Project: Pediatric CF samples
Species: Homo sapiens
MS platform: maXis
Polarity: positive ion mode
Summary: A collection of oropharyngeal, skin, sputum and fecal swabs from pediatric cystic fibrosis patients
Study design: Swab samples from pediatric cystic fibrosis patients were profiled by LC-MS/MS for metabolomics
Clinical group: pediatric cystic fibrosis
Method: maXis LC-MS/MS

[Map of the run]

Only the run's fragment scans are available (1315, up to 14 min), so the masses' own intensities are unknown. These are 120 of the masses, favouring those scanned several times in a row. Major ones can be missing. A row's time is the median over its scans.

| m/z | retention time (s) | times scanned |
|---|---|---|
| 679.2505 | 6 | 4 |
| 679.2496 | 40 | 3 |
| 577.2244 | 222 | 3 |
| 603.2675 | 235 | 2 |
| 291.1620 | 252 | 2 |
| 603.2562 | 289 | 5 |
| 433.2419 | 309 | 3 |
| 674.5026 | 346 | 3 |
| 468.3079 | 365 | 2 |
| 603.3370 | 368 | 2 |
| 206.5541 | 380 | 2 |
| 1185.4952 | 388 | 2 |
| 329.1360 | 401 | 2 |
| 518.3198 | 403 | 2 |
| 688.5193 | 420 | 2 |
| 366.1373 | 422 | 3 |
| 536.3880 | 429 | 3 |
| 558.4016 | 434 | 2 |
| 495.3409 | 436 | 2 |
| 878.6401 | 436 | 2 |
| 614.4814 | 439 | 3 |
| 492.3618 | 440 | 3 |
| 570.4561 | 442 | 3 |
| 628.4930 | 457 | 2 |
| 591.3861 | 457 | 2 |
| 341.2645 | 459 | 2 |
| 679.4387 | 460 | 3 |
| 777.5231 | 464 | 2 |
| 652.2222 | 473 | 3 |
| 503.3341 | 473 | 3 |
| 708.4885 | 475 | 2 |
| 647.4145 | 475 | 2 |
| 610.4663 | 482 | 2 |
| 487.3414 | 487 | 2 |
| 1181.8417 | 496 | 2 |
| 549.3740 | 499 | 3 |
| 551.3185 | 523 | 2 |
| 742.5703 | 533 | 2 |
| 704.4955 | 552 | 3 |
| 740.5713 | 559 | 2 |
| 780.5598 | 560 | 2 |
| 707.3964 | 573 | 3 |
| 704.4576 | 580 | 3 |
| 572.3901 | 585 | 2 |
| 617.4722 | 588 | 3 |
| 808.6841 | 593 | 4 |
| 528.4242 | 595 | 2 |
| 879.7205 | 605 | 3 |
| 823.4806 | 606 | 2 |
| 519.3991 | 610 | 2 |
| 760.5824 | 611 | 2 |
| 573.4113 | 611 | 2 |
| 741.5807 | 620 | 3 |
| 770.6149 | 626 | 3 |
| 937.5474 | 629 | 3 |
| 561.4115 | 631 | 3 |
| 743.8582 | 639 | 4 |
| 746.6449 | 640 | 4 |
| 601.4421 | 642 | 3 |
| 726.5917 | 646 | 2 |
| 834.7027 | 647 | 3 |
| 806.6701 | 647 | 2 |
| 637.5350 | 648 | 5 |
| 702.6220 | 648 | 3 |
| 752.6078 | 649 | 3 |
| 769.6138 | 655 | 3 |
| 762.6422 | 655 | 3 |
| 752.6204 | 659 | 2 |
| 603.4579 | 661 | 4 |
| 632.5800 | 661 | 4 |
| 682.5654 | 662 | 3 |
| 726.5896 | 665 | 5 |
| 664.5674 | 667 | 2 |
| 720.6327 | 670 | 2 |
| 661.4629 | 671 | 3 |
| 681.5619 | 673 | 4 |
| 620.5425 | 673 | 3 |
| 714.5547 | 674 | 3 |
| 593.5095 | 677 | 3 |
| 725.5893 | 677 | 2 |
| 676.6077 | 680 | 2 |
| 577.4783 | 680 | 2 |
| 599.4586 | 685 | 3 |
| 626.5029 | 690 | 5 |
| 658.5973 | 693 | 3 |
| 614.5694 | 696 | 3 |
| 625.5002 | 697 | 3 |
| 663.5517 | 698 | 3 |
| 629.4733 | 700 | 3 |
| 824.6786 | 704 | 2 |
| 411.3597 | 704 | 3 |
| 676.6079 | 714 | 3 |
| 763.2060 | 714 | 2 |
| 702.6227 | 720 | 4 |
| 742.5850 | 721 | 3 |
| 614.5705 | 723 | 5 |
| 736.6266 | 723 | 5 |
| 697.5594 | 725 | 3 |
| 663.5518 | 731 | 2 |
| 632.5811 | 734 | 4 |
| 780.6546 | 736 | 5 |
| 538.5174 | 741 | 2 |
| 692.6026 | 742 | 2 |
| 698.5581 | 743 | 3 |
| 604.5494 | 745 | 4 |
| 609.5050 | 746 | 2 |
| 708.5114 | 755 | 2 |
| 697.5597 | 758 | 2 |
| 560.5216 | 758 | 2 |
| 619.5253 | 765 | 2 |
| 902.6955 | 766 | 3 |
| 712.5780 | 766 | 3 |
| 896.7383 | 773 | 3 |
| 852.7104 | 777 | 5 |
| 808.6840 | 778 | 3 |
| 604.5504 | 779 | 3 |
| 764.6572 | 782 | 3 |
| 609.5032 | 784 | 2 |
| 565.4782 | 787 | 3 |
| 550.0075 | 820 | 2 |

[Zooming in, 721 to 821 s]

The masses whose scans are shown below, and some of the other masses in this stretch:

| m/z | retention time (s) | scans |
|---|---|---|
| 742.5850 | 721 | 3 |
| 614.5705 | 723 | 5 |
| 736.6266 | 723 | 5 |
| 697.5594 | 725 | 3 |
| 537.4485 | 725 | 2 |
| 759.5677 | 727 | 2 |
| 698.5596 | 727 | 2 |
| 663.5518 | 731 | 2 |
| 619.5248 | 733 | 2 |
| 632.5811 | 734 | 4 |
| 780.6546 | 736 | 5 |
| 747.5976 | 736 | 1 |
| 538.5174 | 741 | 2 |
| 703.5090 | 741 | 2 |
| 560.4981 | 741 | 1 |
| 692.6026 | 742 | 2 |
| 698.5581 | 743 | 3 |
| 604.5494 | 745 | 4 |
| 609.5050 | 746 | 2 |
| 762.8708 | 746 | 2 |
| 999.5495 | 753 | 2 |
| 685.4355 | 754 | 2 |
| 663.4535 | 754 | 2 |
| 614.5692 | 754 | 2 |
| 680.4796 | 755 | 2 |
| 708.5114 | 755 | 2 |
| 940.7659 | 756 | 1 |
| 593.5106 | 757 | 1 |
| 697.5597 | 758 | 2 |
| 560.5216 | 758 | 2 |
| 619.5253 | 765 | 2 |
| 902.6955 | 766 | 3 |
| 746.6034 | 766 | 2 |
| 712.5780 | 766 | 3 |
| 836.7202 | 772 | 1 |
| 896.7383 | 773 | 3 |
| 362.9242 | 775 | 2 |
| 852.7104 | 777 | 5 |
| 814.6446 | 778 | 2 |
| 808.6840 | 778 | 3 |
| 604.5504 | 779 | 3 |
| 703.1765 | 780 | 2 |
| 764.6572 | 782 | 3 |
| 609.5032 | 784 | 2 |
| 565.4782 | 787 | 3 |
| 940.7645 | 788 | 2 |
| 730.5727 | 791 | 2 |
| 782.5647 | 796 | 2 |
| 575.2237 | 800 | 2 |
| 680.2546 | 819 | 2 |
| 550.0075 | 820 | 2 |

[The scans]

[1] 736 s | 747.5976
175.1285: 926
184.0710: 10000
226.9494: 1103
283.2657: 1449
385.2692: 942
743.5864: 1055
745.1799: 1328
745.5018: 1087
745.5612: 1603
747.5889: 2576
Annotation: Best ion formula, uncertain: C41H84N2O7P+.

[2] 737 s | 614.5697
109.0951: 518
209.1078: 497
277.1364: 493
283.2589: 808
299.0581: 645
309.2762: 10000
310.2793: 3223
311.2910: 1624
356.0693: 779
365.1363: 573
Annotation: Best ion formula, uncertain: C37H76NO5+.

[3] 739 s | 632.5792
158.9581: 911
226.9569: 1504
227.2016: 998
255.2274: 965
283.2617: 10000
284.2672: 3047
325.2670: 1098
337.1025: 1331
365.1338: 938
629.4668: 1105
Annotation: Tentatively CCCCCCCCCCCCCCCC(=O)OCCOCCOCCOCCOCCCCCCCCCCCCC or a related isomer (C37H74O6, [M+NH4]+). This scan alone may not settle the call. (p = 0.51).
Chance of each structure for C37H74O6 [M+NH4]+: CCCCCCCCCCCCCCCC(=O)OCCOCCOCCOCCOCCCCCCCCCCCCC: 0.32; other: 0.68
Fragment ions: 283.2617 C18H35O2+

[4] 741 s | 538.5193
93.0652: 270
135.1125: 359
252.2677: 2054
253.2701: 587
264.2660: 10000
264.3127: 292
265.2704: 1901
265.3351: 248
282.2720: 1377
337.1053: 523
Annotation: Best ion formula, uncertain: C34H68NO3+. This scan alone may not settle the call.

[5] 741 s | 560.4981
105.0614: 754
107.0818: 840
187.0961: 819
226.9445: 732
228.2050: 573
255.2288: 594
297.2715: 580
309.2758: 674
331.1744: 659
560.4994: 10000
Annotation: Composition C34H67NNaO3+; not identified further. This ion alone may not settle the call.

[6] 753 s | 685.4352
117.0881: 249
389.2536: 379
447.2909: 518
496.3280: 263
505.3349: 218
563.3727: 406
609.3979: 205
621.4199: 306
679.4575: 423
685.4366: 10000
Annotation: Composition C42H63NaO4P+; not identified further. This ion alone may not settle the call.

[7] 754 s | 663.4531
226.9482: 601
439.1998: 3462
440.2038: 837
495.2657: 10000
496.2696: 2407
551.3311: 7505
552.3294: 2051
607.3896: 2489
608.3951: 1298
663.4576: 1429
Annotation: [M+H]+, C42H63O4P, CC(C)(C)c1ccc(OP(=O)(Oc2ccc(C(C)(C)C)cc2C(C)(C)C)Oc2ccc(C(C)(C)C)cc2C(C)(C)C)c(C(C)(C)C)c1, Tris(2,4-di-tert-butylphenyl)phosphate [level 2].
Fragment ions: 663.4576 precursor; 608.3951 C38H57O4P+•; 607.3896 C38H56O4P+ (C4H8 lost); 495.2657 C30H40O4P+; 439.1998 C26H32O4P+

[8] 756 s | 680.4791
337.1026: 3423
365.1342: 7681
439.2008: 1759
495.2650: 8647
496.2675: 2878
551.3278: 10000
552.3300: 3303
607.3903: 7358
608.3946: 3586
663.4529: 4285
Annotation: Comes out with scan 7, and the two masses fit one molecule, C42H63O4P, as [M+H]+ there and [M+NH4]+ here. [M+NH4]+ of C42H63O4P, probably Tris(2,4-di-tert-butylphenyl)phosphate, CC(C)(C)c1ccc(OP(=O)(Oc2ccc(C(C)(C)C)cc2C(C)(C)C)Oc2ccc(C(C)(C)C)cc2C(C)(C)C)c(C(C)(C)C)c1. (p = 0.75). Class: Organic phosphoric acids and derivatives. This scan alone may not settle the call.
Chance of each structure for C42H63O4P [M+NH4]+: Tris(2,4-di-tert-butylphenyl)phosphate, CC(C)(C)c1ccc(OP(=O)(Oc2ccc(C(C)(C)C)cc2C(C)(C)C)Oc2ccc(C(C)(C)C)cc2C(C)(C)C)c(C(C)(C)C)c1: 0.75; other: 0.25
Fragment ions: 663.4529 C42H64O4P+ (NH3 lost); 607.3903 C38H56O4P+ (C4H11N lost); 551.3278 C34H48O4P+; 495.2650 C30H40O4P+; 439.2008 C26H32O4P+

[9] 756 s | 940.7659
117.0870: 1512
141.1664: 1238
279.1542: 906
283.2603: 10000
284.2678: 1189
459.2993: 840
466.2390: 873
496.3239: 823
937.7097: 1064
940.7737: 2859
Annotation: Best ion formula, uncertain: C55H107NO8P+. This scan alone may not settle the call.

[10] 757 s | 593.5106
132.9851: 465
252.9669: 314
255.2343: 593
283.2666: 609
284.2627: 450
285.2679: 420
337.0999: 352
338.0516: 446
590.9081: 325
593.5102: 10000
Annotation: Best ion formula, uncertain: C35H70NaO5+. This ion alone may not settle the call.

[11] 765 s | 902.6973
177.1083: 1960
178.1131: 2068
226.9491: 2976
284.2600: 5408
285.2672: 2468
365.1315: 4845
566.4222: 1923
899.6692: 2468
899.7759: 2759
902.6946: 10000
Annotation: Formula: undetermined. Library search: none.

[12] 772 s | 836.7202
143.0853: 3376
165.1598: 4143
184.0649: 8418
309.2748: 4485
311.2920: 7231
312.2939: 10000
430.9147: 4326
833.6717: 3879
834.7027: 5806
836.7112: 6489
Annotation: Small ions: 143.0853 C11H11+. Formula: undetermined. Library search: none.

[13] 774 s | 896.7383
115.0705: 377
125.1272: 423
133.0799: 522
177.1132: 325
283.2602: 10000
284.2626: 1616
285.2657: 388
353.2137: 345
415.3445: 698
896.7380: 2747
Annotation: Best ion formula, uncertain: C49H102NO12+. Much of the strong signal is not assigned to this ion.

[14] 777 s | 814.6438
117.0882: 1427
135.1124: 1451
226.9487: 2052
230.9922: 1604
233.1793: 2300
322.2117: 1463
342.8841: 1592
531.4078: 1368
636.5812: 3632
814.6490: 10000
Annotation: Small ions: 135.1124 C5H15N2O2+. Formula: undetermined. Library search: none.

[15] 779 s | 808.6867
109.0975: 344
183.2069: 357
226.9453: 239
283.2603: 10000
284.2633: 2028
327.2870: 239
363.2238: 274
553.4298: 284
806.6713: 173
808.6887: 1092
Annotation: Best ion formula, uncertain: C45H94NO10+. This scan alone may not settle the call.

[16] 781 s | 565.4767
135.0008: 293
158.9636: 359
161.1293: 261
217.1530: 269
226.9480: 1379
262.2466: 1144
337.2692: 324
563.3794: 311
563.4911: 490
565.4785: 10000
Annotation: Best ion formula, uncertain: C33H66NaO5+. This ion alone may not settle the call.

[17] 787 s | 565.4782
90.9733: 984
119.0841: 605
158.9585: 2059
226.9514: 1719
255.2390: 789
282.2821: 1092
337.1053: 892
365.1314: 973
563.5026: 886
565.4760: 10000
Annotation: Best ion formula, uncertain: C33H66NaO5+. This ion alone may not settle the call.

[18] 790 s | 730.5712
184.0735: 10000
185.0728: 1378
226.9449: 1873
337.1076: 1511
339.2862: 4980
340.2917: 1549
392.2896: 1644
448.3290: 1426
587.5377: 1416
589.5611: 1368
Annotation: Best ion formula, uncertain: C41H81NO7P+. (p = 0.83).
Fragment ions: 587.5377 C39H71O3+; 392.2896 C20H43NO4P+; 184.0735 C5H15NO4P+

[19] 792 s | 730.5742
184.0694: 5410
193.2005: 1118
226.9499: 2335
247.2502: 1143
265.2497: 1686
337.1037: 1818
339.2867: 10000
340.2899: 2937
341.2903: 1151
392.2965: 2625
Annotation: Composition C41H81NO7P+; not identified further.

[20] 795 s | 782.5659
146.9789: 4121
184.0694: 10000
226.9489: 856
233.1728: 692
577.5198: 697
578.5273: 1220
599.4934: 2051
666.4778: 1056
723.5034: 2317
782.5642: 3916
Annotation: Best ion formula, uncertain: C44H81NO8P+.

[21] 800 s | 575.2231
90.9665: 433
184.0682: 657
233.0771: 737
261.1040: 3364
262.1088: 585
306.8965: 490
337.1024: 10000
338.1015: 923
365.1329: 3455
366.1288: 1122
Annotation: Ranked ion formulas (unconfirmed): C29H39N2O6S2+, score 0.10. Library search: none.

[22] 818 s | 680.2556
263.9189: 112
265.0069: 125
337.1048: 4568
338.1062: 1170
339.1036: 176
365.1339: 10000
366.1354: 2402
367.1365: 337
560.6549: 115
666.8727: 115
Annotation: Ranked ion formulas (unconfirmed): C23H47NNaO20+, score 0.09. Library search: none.

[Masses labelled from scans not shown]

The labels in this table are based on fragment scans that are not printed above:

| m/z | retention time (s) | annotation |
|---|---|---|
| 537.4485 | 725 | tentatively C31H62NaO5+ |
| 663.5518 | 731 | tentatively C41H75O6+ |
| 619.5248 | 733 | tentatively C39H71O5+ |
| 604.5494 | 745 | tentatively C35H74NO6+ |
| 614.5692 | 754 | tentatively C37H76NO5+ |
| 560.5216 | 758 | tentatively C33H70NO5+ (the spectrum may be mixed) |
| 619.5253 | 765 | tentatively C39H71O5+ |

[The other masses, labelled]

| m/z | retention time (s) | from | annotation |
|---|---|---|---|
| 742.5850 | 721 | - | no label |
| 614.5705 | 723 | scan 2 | tentatively C37H76NO5+ |
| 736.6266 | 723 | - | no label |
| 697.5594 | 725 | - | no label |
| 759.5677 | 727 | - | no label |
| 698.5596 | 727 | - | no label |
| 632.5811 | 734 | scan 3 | tentatively CCCCCCCCCCCCCCCC(=O)OCCOCCOCCOCCOCCCCCCCCCCCCC or an isomer, C37H74O6 [M+NH4]+, usually a lab contaminant |
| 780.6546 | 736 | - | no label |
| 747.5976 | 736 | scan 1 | tentatively C41H84N2O7P+ |
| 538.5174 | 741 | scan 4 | tentatively C34H68NO3+ |
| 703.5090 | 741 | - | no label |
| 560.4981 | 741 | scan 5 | probably C34H67NNaO3+ |
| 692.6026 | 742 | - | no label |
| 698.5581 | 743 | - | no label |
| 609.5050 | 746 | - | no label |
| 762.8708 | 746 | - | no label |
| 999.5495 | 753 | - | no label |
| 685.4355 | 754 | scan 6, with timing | probably [M+Na]+ of the molecule that gives 663.4535 (putatively Tris(2,4-di-tert-butylphenyl)phosphate), usually a lab contaminant |
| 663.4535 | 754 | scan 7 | putatively Tris(2,4-di-tert-butylphenyl)phosphate, C42H63O4P [M+H]+, usually a lab contaminant |
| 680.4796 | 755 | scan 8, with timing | probably [M+NH4]+ of the molecule that gives 663.4535 (putatively Tris(2,4-di-tert-butylphenyl)phosphate), usually a lab contaminant |
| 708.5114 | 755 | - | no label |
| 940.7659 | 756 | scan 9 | tentatively C55H107NO8P+ |
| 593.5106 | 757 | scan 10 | tentatively C35H70NaO5+ |
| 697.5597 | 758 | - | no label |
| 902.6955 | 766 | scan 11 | no label |
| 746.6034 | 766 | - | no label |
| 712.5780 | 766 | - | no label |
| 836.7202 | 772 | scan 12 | no label |
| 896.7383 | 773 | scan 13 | tentatively C49H102NO12+ (the spectrum may be mixed) |
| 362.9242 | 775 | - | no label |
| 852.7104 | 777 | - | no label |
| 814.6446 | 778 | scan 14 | no label |
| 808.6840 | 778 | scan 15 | tentatively C45H94NO10+ |
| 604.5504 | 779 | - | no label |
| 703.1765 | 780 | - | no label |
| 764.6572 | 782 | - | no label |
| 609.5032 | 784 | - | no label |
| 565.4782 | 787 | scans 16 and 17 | tentatively C33H66NaO5+ |
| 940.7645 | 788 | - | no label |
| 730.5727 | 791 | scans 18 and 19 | tentatively C41H81NO7P+ |
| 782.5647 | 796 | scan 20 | tentatively C44H81NO8P+ |
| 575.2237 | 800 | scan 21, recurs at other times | no label (perhaps background, or a peak's tail) |
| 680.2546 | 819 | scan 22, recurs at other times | no label (perhaps background, or a peak's tail) |
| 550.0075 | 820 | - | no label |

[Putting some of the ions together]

- At 754 s, 3 masses probably come from one molecule, putatively Tris(2,4-di-tert-butylphenyl)phosphate (C42H63O4P), usually a lab contaminant: 663.4535 [M+H]+, 685.4355 [M+Na]+ and 680.4796 [M+NH4]+.